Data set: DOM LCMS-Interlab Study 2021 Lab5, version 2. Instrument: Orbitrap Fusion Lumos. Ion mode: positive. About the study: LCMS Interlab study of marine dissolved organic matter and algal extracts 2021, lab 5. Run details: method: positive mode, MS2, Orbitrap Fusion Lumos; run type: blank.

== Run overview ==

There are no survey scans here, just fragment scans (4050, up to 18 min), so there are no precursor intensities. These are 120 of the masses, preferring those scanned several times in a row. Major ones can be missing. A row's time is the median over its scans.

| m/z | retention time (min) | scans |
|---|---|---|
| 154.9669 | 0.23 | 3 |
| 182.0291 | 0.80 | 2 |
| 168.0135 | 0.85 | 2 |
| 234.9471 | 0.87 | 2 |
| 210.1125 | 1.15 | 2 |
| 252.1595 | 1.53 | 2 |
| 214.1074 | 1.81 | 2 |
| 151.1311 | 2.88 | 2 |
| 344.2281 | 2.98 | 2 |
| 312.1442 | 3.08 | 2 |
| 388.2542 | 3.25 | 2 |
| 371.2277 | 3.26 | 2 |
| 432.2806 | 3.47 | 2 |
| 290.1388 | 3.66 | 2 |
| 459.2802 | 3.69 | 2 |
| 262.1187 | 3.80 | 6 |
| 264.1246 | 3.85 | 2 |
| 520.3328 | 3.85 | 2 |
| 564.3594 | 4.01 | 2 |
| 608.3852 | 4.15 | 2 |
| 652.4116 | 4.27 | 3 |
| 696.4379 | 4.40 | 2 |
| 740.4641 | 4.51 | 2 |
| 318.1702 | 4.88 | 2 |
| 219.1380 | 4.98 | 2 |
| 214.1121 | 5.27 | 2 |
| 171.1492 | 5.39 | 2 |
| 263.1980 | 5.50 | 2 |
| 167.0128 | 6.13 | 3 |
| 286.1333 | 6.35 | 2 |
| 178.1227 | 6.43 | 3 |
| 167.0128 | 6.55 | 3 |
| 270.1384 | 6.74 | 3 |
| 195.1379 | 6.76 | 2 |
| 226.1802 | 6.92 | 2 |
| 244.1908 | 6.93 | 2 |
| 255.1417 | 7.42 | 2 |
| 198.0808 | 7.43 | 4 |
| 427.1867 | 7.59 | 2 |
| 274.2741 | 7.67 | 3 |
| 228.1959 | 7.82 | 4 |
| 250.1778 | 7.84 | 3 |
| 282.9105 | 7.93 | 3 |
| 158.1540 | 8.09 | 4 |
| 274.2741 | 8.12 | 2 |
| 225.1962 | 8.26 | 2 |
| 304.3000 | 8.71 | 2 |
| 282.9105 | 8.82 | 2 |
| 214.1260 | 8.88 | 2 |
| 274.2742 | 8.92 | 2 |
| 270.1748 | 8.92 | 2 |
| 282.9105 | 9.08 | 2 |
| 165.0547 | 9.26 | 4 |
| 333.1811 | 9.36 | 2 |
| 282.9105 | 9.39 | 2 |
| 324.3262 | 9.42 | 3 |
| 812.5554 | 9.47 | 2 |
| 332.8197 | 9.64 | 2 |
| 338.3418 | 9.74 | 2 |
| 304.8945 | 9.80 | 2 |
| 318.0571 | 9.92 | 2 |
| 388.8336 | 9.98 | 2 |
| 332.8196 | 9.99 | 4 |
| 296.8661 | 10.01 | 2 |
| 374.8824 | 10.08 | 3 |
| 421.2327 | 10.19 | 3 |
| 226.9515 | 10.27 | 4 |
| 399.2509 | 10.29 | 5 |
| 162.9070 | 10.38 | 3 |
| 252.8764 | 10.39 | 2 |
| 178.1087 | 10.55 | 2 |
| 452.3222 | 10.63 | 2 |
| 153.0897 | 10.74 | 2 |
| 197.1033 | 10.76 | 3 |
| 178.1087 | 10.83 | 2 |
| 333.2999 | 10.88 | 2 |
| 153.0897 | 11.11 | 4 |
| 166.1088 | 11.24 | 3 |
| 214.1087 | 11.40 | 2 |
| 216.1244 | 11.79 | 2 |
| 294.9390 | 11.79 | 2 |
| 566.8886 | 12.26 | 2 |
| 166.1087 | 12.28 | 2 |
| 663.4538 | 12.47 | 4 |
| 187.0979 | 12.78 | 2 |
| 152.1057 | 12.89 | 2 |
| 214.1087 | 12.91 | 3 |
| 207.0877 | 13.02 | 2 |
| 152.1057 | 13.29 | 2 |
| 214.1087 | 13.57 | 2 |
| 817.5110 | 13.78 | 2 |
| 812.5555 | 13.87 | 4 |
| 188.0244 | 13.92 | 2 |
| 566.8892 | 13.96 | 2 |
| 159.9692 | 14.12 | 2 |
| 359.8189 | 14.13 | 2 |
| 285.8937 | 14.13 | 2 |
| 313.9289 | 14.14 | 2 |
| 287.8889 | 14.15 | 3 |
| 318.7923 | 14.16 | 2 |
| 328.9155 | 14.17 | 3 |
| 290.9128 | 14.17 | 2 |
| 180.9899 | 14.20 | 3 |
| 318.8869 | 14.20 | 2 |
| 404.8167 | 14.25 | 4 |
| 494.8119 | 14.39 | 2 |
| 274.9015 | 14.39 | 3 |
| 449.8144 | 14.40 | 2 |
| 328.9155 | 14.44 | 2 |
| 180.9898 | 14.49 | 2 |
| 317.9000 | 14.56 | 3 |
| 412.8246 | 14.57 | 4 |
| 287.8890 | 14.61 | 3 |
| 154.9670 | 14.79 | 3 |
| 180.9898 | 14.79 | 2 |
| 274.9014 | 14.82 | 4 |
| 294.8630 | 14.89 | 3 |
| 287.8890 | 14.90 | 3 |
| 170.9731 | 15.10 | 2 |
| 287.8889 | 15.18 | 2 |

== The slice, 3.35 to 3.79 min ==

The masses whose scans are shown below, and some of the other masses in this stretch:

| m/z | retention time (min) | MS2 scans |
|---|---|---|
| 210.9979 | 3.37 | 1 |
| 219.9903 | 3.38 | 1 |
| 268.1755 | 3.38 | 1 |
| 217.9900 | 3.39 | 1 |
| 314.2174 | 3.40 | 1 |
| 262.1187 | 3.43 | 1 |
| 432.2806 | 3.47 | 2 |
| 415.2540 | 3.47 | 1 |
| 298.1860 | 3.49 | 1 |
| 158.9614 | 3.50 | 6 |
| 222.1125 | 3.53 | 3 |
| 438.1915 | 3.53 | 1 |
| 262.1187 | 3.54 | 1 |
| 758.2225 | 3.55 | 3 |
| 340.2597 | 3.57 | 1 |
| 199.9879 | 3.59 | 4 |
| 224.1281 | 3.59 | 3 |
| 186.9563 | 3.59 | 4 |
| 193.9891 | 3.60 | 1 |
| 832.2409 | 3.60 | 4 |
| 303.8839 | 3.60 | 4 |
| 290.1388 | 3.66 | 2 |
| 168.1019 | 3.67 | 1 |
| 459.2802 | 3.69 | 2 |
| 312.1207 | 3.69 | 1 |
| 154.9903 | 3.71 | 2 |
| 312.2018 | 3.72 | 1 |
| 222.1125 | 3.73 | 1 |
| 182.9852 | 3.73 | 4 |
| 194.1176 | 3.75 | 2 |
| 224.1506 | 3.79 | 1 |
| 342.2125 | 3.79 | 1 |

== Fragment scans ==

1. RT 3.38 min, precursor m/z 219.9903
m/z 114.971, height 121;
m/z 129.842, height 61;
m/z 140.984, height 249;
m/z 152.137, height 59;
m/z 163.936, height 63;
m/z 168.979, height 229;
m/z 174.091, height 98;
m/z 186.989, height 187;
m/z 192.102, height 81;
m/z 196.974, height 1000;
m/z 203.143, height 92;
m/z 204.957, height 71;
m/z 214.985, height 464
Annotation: Reads as inorganic or metal-containing ion.

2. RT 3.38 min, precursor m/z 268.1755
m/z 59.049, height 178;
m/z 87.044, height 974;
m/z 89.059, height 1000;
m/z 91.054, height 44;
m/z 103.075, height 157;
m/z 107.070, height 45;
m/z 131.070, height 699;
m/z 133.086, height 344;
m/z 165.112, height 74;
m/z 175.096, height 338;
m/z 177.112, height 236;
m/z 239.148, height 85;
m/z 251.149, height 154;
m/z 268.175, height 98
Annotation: C11H26NO6+; most likely C11H22O6 as [M+NH4]+. No structure assigned.
Ranked candidates for C11H22O6 [M+NH4]+:
- 0.22 COCCOCCOCCOCCOCC=O
- 0.14 methyl 3-[2-[2-(2-methoxyethoxy)ethoxy]ethoxy]propanoate, COCCOCCOCCOCCC(=O)OC
- 0.64 other
Annotated peaks:
- 59.049 C3H7O+
- 87.044 C4H7O2+
- 89.059 C4H9O2+ (C7H17NO4 lost)
- 91.054 C7H7+
- 103.075 C5H11O2+ (C6H15NO4 lost)
- 107.070 C4H11O3+ (C7H15NO3 lost)
- 131.070 C6H11O3+
- 133.086 C6H13O3+ (C5H13NO3 lost)
- 165.112 C7H17O4+ (C4H9NO2 lost)
- 175.096 C8H15O4+
- 177.112 C8H17O4+ (C3H9NO2 lost)
- 239.148 C10H23O6+ (CH3N lost)
- 251.149 C11H23O6+ (NH3 lost)
- 268.175 precursor

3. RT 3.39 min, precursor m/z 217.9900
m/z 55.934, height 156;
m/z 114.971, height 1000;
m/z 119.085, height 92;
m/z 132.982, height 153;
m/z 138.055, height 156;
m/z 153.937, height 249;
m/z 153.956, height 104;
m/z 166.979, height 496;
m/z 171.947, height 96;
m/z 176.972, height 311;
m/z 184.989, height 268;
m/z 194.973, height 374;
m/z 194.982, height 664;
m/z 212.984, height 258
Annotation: Reads as inorganic or metal-containing ion.

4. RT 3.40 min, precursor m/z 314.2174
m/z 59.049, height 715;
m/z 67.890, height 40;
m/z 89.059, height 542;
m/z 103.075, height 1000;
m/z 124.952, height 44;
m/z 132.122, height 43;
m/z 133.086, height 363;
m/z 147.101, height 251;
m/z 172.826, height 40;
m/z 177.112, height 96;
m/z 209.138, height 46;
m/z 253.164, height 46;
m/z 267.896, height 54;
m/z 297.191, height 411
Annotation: Likely hexaethylene glycol monomethyl ether, COCCOCCOCCOCCOCCOCCO (C13H28O7, [M+NH4]+). Class: Organooxygen compounds.
Ranked candidates for C13H28O7 [M+NH4]+:
- 0.78 hexaethylene glycol monomethyl ether, COCCOCCOCCOCCOCCOCCO
- 0.22 other
Annotated peaks:
- 59.049 C3H7O+
- 89.059 C4H9O2+
- 103.075 C5H11O2+ from *CCOCCOC
- 133.086 C6H13O3+
- 147.101 C7H15O3+ from *CCOCCOCCOC
- 209.138 C9H21O5+ (C4H11NO2 lost)
- 253.164 C11H25O6+ (C2H7NO lost)
- 297.191 C13H29O7+ (NH3 lost)

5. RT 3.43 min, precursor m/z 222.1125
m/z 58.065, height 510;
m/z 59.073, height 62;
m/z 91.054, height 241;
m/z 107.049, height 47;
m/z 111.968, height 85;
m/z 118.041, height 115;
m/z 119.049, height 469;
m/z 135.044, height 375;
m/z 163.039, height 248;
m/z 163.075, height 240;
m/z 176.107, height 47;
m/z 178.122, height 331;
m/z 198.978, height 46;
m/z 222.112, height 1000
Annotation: The ion is C12H16NO3+.
Annotated peaks:
- 58.065 C3H8N+ (C9H8O3 lost)
- 91.054 C7H7+ (C5H9NO3 lost)
- 107.049 C7H7O+ (C5H9NO2 lost)
- 118.041 C8H6O+•
- 119.049 C8H7O+ (C4H9NO2 lost)
- 135.044 C8H7O2+ (C4H9NO lost)
- 163.039 C9H7O3+ (C3H9N lost)
- 163.075 C10H11O2+ (C2H5NO lost)
- 176.107 C11H14NO+ (CH2O2 lost)
- 178.122 C11H16NO+ (CO2 lost)
- 222.112 precursor

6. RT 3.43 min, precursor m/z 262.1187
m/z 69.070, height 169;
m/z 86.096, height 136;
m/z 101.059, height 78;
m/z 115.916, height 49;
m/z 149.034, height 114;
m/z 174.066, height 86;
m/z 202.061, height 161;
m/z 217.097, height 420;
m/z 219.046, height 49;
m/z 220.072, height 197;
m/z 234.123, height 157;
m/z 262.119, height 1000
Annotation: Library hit: Imazapyr; C13H15N3O3; [M+H]+; CC(C)C1(C)N=C(c2ncccc2C(=O)O)NC1=O.
Annotated peaks:
- 69.070 C5H9+ (C8H7N3O3 lost)
- 86.096 C5H12N+ (C8H4N2O3 lost)
- 149.034 C7H5N2O2+ (C6H11NO lost)
- 202.061 C10H8N3O2+ (C3H8O lost)
- 217.097 C12H13N2O2+ (CH3NO lost)
- 220.072 C10H10N3O3+ (C3H6 lost)
- 234.123 C12H16N3O2+ (CO lost)
- 262.119 precursor

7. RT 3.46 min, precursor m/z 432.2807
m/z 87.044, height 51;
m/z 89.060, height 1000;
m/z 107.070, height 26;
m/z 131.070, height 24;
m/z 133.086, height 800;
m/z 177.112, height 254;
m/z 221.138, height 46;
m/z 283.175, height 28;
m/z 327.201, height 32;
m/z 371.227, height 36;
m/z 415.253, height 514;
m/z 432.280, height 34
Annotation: Likely Nonaethylene glycol, OCCOCCOCCOCCOCCOCCOCCOCCOCCO (C18H38O10, [M+NH4]+). Class: Organooxygen compounds.
Ranked candidates for C18H38O10 [M+NH4]+:
- 0.88 Nonaethylene glycol, OCCOCCOCCOCCOCCOCCOCCOCCOCCO
- 0.12 other
Annotated peaks:
- 87.044 C4H7O2+
- 89.060 C4H9O2+ from *CCOCCO
- 133.086 C6H13O3+ from *CCOCCOCCO
- 177.112 C8H17O4+ from *CCOCCOCCOCCO
- 221.138 C10H21O5+ from *CCOCCOCCOCCOCCO
- 415.253 C18H39O10+ (NH3 lost)
- 432.280 precursor

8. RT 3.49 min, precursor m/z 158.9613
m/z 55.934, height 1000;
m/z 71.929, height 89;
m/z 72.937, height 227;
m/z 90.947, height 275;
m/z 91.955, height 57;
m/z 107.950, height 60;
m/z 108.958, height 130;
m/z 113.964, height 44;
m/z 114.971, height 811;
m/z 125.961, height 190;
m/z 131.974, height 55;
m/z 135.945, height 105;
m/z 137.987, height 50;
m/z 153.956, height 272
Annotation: Reads as salt cluster ion.

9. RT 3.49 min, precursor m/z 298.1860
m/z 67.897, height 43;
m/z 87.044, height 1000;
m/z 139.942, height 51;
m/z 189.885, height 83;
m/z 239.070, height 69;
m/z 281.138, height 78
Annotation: By mass alone: 87.044 C4H7O2+. Candidate ion formulas, none certain: C12H28NO7+ 0.37.

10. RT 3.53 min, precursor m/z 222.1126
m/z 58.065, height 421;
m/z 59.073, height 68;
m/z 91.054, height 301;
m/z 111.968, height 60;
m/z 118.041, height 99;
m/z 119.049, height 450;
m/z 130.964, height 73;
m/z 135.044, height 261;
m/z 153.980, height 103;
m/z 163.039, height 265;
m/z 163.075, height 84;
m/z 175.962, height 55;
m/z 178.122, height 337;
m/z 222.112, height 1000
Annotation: The ion is C12H16NO3+.
Annotated peaks:
- 58.065 C3H8N+ (C9H8O3 lost)
- 91.054 C7H7+ (C5H9NO3 lost)
- 118.041 C8H6O+•
- 119.049 C8H7O+ (C4H9NO2 lost)
- 135.044 C8H7O2+ (C4H9NO lost)
- 163.039 C9H7O3+ (C3H9N lost)
- 163.075 C10H11O2+ (C2H5NO lost)
- 178.122 C11H16NO+ (CO2 lost)
- 222.112 precursor

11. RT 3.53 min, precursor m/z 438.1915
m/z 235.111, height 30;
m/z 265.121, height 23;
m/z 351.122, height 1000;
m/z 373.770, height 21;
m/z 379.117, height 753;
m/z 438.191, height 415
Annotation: C25H28NO6+ fits the precursor's mass; [M+H]+ of C25H27NO6. Structure not assigned.
Annotated peaks:
- 351.122 C21H19O5+ (C4H9NO lost)
- 379.117 C22H19O6+ (C3H9N lost)
- 438.191 precursor

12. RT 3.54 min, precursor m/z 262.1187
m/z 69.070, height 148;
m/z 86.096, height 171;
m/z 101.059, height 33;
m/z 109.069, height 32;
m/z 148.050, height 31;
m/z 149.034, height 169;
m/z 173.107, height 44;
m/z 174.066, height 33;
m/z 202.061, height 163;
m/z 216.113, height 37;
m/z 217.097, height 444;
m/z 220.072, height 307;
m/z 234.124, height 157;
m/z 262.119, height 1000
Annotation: Imazapyr, C13H15N3O3, [M+H]+, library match (level 2). SMILES CC(C)C1(C)N=C(c2ncccc2C(=O)O)NC1=O.
Annotated peaks:
- 69.070 C5H9+ (C8H7N3O3 lost)
- 86.096 C5H12N+ (C8H4N2O3 lost)
- 148.050 C7H6N3O+ (C6H10O2 lost)
- 149.034 C7H5N2O2+ (C6H11NO lost)
- 173.107 C11H13N2+ (C2H3NO3 lost)
- 174.066 C9H8N3O+ (C4H8O2 lost)
- 202.061 C10H8N3O2+ (C3H8O lost)
- 216.113 C12H14N3O+ (CH2O2 lost)
- 217.097 C12H13N2O2+ (CH3NO lost)
- 220.072 C10H10N3O3+ (C3H6 lost)
- 234.124 C12H16N3O2+ (CO lost)
- 262.119 precursor

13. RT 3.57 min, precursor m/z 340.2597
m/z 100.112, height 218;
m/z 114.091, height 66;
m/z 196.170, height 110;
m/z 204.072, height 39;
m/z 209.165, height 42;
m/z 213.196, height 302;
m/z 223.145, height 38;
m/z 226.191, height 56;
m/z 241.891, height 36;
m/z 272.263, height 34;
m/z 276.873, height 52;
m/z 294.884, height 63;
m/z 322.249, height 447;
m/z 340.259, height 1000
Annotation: C18H34N3O3+; most likely C18H33N3O3 as [M+H]+. No structure assigned.
Ranked candidates for C18H33N3O3 [M+H]+:
- 0.17 O=C1CCCCCNC(=O)CCCCC(=O)NCCCCCCN1 (in silico)
- 0.12 O=C1CCCCCNC(=O)CCCCCNC(=O)CCCCCN1
- 0.71 other
Annotated peaks:
- 100.112 C6H14N+
- 114.091 C6H12NO+
- 196.170 C12H22NO+ (C6H12N2O2 lost)
- 209.165 C12H21N2O+ (C6H13NO2 lost)
- 213.196 C12H25N2O+ (C6H9NO2 lost)
- 223.145 C12H19N2O2+ (C6H15NO lost)
- 226.191 C12H24N3O+ (C6H10O2 lost)
- 322.249 C18H32N3O2+ (H2O lost)
- 340.259 precursor

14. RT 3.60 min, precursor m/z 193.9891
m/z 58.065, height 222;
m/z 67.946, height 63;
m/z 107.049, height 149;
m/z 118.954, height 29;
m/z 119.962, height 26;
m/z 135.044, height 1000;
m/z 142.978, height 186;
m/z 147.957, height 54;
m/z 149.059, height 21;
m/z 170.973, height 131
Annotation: Probably not a sample metabolite as such: calcium adduct ion, CaC4H9NO3Cl+.

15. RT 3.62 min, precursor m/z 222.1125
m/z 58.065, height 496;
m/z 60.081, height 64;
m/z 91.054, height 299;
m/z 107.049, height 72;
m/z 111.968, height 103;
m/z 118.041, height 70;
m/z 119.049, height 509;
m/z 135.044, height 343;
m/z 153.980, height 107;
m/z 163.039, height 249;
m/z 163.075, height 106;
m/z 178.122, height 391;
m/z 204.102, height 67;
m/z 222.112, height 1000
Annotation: The ion is C12H16NO3+.
Annotated peaks:
- 58.065 C3H8N+ (C9H8O3 lost)
- 60.081 C3H10N+ (C9H6O3 lost)
- 91.054 C7H7+ (C5H9NO3 lost)
- 107.049 C7H7O+ (C5H9NO2 lost)
- 118.041 C8H6O+•
- 119.049 C8H7O+ (C4H9NO2 lost)
- 135.044 C8H7O2+ (C4H9NO lost)
- 163.039 C9H7O3+ (C3H9N lost)
- 163.075 C10H11O2+ (C2H5NO lost)
- 178.122 C11H16NO+ (CO2 lost)
- 204.102 C12H14NO2+ (H2O lost)
- 222.112 precursor

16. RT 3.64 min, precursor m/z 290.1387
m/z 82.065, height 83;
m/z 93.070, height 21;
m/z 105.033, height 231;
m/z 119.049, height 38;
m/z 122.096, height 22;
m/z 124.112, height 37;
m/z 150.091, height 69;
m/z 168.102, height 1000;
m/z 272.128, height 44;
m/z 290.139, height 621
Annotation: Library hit: Benzoylecgonine; C16H19NO4; [M+H]+; CN1C2CCC1C(C(=O)O)C(OC(=O)c1ccccc1)C2.
Annotated peaks:
- 82.065 C5H8N+
- 93.070 C7H9+ (C9H11NO4 lost)
- 105.033 C7H5O+ benzoyl
- 119.049 C8H7O+ (C8H13NO3 lost)
- 122.096 C8H12N+ (C8H8O4 lost)
- 124.112 C8H14N+ (C8H6O4 lost)
- 150.091 C9H12NO+ (C7H8O3 lost)
- 168.102 C9H14NO2+ from *C1CC2CCC(C1C(=O)O)N2C
- 272.128 C16H18NO3+ (H2O lost)
- 290.139 precursor

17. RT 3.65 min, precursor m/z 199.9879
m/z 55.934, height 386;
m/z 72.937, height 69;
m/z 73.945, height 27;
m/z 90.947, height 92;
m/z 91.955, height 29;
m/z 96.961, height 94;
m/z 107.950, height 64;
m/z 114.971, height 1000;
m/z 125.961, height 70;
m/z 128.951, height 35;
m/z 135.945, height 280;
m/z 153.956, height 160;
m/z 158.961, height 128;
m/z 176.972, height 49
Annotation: Reads as inorganic or metal-containing ion.

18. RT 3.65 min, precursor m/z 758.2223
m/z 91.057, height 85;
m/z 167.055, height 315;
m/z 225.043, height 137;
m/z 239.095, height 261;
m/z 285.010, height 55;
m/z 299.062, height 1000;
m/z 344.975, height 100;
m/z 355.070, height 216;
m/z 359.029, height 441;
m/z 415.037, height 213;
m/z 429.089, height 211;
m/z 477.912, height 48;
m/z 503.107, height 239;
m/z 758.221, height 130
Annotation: Reads as siloxane background ion.

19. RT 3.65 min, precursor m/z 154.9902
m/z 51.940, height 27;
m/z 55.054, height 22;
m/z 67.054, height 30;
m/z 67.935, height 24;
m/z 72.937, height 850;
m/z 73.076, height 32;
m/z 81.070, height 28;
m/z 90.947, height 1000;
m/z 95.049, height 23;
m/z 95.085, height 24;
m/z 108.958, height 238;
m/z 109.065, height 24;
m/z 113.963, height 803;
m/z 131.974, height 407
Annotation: Reads as inorganic or metal-containing ion.

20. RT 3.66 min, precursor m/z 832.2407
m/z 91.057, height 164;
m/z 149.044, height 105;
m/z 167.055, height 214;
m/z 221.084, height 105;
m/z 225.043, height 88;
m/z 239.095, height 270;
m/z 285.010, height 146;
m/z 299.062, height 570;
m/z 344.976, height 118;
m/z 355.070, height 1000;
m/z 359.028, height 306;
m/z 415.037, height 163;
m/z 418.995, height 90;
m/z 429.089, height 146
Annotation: Reads as siloxane background ion.

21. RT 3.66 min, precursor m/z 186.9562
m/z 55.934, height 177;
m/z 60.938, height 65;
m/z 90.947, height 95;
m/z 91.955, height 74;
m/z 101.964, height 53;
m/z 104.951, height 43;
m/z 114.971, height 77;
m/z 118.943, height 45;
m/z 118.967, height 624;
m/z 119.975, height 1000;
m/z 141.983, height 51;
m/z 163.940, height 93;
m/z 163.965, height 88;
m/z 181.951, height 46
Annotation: Reads as inorganic or metal-containing ion.

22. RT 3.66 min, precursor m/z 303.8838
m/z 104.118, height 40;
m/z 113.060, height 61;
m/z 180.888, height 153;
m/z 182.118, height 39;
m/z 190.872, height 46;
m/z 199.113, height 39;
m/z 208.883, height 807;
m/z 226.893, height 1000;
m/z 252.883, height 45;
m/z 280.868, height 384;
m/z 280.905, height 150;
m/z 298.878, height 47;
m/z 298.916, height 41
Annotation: Reads as inorganic or metal-containing ion.

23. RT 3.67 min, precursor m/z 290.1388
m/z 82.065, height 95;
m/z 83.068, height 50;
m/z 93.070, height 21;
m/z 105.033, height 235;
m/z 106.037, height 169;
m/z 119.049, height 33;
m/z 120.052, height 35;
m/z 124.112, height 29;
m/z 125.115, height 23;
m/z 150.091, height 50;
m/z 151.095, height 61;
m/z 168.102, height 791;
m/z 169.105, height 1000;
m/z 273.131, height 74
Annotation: The ion is C16H20NO4+. Some main peaks are unassigned, so the spectrum may be mixed.

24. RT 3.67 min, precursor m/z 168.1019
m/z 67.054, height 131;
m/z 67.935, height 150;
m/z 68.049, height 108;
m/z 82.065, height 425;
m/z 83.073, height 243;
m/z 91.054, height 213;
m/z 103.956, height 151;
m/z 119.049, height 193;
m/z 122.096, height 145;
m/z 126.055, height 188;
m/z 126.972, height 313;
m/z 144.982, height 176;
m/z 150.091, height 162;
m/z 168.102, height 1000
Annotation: C9H14NO2+; most likely C9H13NO2 as [M+H]+. No structure assigned.
Ranked candidates:
- 0.38 Ecgonidine, CN1C2CC=C(C(=O)O)C1CC2 as [M+H]+
- 0.13 Ecgonine, CN1C2CCC1C(C(=O)O)C(O)C2 as [M+H-H2O]+
- 0.49 other
Annotated peaks:
- 67.054 C5H7+ (C4H7NO2 lost)
- 68.049 C4H6N+ (C5H8O2 lost)
- 82.065 C5H8N+ (C4H6O2 lost)
- 91.054 C7H7+ (C2H7NO2 lost)
- 119.049 C8H7O+
- 122.096 C8H12N+ (CH2O2 lost)
- 126.055 C6H8NO2+ (C3H6 lost)
- 150.091 C9H12NO+ (H2O lost)
- 168.102 precursor

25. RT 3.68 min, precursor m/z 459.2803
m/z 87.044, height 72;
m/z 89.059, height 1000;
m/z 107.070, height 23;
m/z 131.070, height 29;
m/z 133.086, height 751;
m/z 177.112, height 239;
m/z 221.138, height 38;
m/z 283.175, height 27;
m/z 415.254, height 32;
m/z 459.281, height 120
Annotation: Tentative: decaethylene glycol (C20H42O11, [M+H]+), OCCOCCOCCOCCOCCOCCOCCOCCOCCOCCO, or a close isomer. Class: Organic oxygen compounds / Organooxygen compounds.
Annotated peaks:
- 87.044 C4H7O2+
- 89.059 C4H9O2+
- 107.070 C4H11O3+
- 131.070 C6H11O3+
- 133.086 C6H13O3+
- 177.112 C8H17O4+
- 221.138 C10H21O5+
- 283.175 C12H27O7+ (C8H16O4 lost)
- 415.254 C18H39O10+ (C2H4O lost)
- 459.281 precursor

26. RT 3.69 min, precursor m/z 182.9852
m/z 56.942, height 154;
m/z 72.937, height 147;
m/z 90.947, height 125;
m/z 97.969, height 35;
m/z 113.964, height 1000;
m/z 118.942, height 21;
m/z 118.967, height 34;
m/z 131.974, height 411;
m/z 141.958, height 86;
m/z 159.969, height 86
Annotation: Reads as inorganic or metal-containing ion.

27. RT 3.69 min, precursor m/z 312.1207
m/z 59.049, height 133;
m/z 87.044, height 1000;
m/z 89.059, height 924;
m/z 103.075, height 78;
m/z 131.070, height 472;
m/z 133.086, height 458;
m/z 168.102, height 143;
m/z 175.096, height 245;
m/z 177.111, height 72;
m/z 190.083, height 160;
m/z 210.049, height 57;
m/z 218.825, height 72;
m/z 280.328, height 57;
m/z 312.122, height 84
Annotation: Appears at about the same time as scan 16, and together they fit one molecule, C16H19NO4, as [M+H]+ there and [M+Na]+ here. [M+Na]+ of C16H19NO4; best candidate, uncertain: Benzoylecgonine, CN1C2CCC1C(C(=O)O)C(OC(=O)c1ccccc1)C2. Class: Benzene and substituted derivatives. Another ion of the same compound would help confirm this.
Annotated peaks:
- 59.049 C3H7O+
- 87.044 C4H7O2+
- 103.075 C5H11O2+
- 131.070 C6H11O3+ (C10H8NNaO lost)
- 168.102 C9H14NO2+ (C7H5NaO2 lost)
- 175.096 C8H15O4+ (C8H4NNa lost)
- 190.083 C9H13NNaO2+ (C7H6O2 lost)
- 312.122 precursor

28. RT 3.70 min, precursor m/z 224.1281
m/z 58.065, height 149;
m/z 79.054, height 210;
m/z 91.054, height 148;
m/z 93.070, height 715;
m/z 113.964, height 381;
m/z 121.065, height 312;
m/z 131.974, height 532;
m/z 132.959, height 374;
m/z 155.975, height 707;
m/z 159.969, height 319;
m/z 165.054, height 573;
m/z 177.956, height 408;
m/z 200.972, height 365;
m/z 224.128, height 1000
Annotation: The ion is C12H18NO3+. Some main peaks are unassigned, so the spectrum may be mixed.

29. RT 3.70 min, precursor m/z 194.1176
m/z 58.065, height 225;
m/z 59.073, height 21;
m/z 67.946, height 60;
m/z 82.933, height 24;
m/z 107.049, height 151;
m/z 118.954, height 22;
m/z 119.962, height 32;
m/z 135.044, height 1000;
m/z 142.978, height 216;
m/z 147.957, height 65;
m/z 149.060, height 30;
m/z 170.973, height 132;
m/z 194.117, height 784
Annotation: C11H16NO2+; most likely C11H16NO2 as [M]+. No structure assigned.
Ranked candidates for C11H16NO2 [M]+:
- 0.55 (4-carboxyphenyl)methyl-trimethylazanium, C[N+](C)(C)Cc1ccc(C(=O)O)cc1
- 0.06 (3-carboxyphenyl)methyl-trimethylazanium, C[N+](C)(C)Cc1cccc(C(=O)O)c1
- 0.39 other
Annotated peaks:
- 58.065 C3H8N+ (C8H8O2 lost)
- 107.049 C7H7O+ (C4H9NO lost)
- 135.044 C8H7O2+ (C3H9N lost)
- 194.117 precursor

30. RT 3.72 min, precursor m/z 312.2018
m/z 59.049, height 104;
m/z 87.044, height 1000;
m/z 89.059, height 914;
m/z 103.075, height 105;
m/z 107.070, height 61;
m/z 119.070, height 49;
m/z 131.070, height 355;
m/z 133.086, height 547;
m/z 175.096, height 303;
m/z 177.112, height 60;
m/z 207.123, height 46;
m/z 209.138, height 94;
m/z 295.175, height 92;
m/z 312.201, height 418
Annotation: C13H30NO7+; most likely C13H26O7 as [M+NH4]+. No structure assigned.
Ranked candidates for C13H26O7 [M+NH4]+:
- 0.29 COCCOCCOCCOCCOCCC(=O)OC
- 0.04 OCCOCCOCCOCCOCCOCC1CO1
- 0.04 COCCOCCOCCOCCOCCOCC=O
- 0.63 other
Annotated peaks:
- 59.049 C3H7O+
- 87.044 C4H7O2+
- 89.059 C4H9O2+
- 103.075 C5H11O2+
- 107.070 C4H11O3+
- 119.070 C5H11O3+ (C8H19NO4 lost)
- 131.070 C6H11O3+
- 133.086 C6H13O3+ (C7H17NO4 lost)
- 177.112 C8H17O4+ (C5H13NO3 lost)
- 207.123 C9H19O5+ (C4H11NO2 lost)
- 209.138 C9H21O5+ (C4H9NO2 lost)
- 295.175 C13H27O7+ (NH3 lost)
- 312.201 precursor

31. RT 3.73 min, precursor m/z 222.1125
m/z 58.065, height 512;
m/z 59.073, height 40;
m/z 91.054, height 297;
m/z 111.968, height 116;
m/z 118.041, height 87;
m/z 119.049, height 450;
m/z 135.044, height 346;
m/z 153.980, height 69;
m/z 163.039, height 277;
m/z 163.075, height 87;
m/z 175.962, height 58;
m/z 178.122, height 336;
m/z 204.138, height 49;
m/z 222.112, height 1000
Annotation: The ion is C12H16NO3+.
Annotated peaks:
- 58.065 C3H8N+ (C9H8O3 lost)
- 91.054 C7H7+ (C5H9NO3 lost)
- 118.041 C8H6O+•
- 119.049 C8H7O+ (C4H9NO2 lost)
- 135.044 C8H7O2+ (C4H9NO lost)
- 163.039 C9H7O3+ (C3H9N lost)
- 163.075 C10H11O2+ (C2H5NO lost)
- 178.122 C11H16NO+ (CO2 lost)
- 222.112 precursor

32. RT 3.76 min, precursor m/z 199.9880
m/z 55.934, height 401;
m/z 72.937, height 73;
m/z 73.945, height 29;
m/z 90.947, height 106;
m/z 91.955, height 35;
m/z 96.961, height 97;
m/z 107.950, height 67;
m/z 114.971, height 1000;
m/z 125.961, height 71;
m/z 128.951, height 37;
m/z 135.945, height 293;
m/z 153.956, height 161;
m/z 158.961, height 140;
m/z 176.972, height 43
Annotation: Reads as inorganic or metal-containing ion.

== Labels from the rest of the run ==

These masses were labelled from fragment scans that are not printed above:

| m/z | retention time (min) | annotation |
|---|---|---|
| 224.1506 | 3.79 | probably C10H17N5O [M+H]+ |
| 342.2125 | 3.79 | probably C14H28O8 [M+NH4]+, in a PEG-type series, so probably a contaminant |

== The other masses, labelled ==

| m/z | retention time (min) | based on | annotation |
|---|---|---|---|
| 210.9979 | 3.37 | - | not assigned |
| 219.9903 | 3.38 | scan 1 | probably an inorganic or metal-containing ion |
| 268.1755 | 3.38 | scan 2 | probably C11H22O6 [M+NH4]+ |
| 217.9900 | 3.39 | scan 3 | probably an inorganic or metal-containing ion |
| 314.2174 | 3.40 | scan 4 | likely hexaethylene glycol monomethyl ether, C13H28O7 [M+NH4]+, usually a lab contaminant |
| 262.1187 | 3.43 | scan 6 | putatively Imazapyr, C13H15N3O3 [M+H]+ |
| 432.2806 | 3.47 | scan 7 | likely Nonaethylene glycol, C18H38O10 [M+NH4]+, usually a lab contaminant |
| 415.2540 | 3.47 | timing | probably [M+H]+ of the molecule that gives 432.2806 (likely Nonaethylene glycol), usually a lab contaminant |
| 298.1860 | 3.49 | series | probably a PEG-type polymer or detergent, in a series 44.026 Da apart in neutral mass |
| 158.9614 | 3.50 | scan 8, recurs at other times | probably a salt cluster ion (perhaps background, or a peak's tail) |
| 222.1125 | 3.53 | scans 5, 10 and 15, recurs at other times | C12H16NO3+ (perhaps background, or a peak's tail) |
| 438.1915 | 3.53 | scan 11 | probably C25H27NO6 [M+H]+ |
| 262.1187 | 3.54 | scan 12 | putatively Imazapyr, C13H15N3O3 [M+H]+ |
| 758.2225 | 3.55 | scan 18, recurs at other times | probably a siloxane background ion (perhaps background, or a peak's tail) |
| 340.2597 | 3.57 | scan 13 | probably C18H33N3O3 [M+H]+ |
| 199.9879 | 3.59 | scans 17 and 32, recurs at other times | probably an inorganic or metal-containing ion (perhaps background, or a peak's tail) |
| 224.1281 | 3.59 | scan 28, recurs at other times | probably C12H18NO3+ (the spectrum may be mixed) (perhaps background, or a peak's tail) |
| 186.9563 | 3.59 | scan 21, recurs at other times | probably an inorganic or metal-containing ion (perhaps background, or a peak's tail) |
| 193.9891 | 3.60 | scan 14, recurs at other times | probably a calcium adduct ion (perhaps background, or a peak's tail) |
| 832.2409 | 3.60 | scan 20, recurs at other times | probably a siloxane background ion (perhaps background, or a peak's tail) |
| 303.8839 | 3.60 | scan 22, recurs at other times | probably an inorganic or metal-containing ion (perhaps background, or a peak's tail) |
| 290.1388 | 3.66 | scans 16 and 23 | putatively Benzoylecgonine, C16H19NO4 [M+H]+ |
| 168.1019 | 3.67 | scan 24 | probably C9H13NO2 [M+H]+ |
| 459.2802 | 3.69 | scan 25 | tentatively decaethylene glycol or an isomer, C20H42O11 [M+H]+, usually a lab contaminant |
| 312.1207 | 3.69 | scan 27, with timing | probably [M+Na]+ of the molecule that gives 290.1388 (putatively Benzoylecgonine) |
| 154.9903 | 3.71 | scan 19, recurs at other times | probably an inorganic or metal-containing ion (perhaps background, or a peak's tail) |
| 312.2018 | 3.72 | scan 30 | probably C13H26O7 [M+NH4]+ |
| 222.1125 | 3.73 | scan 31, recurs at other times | C12H16NO3+ (perhaps background, or a peak's tail) |
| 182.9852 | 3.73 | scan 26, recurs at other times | probably an inorganic or metal-containing ion (perhaps background, or a peak's tail) |
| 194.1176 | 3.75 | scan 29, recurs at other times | probably C11H16NO2 [M]+ (perhaps background, or a peak's tail) |

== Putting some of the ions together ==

- At 3.47 min, 2 masses probably come from one molecule, likely Nonaethylene glycol (C18H38O10), usually a lab contaminant: 432.2806 [M+NH4]+ and 415.2540 [M+H]+.
- At 3.66 min, 2 masses probably come from one molecule, putatively Benzoylecgonine (C16H19NO4): 290.1388 [M+H]+ and 312.1207 [M+Na]+.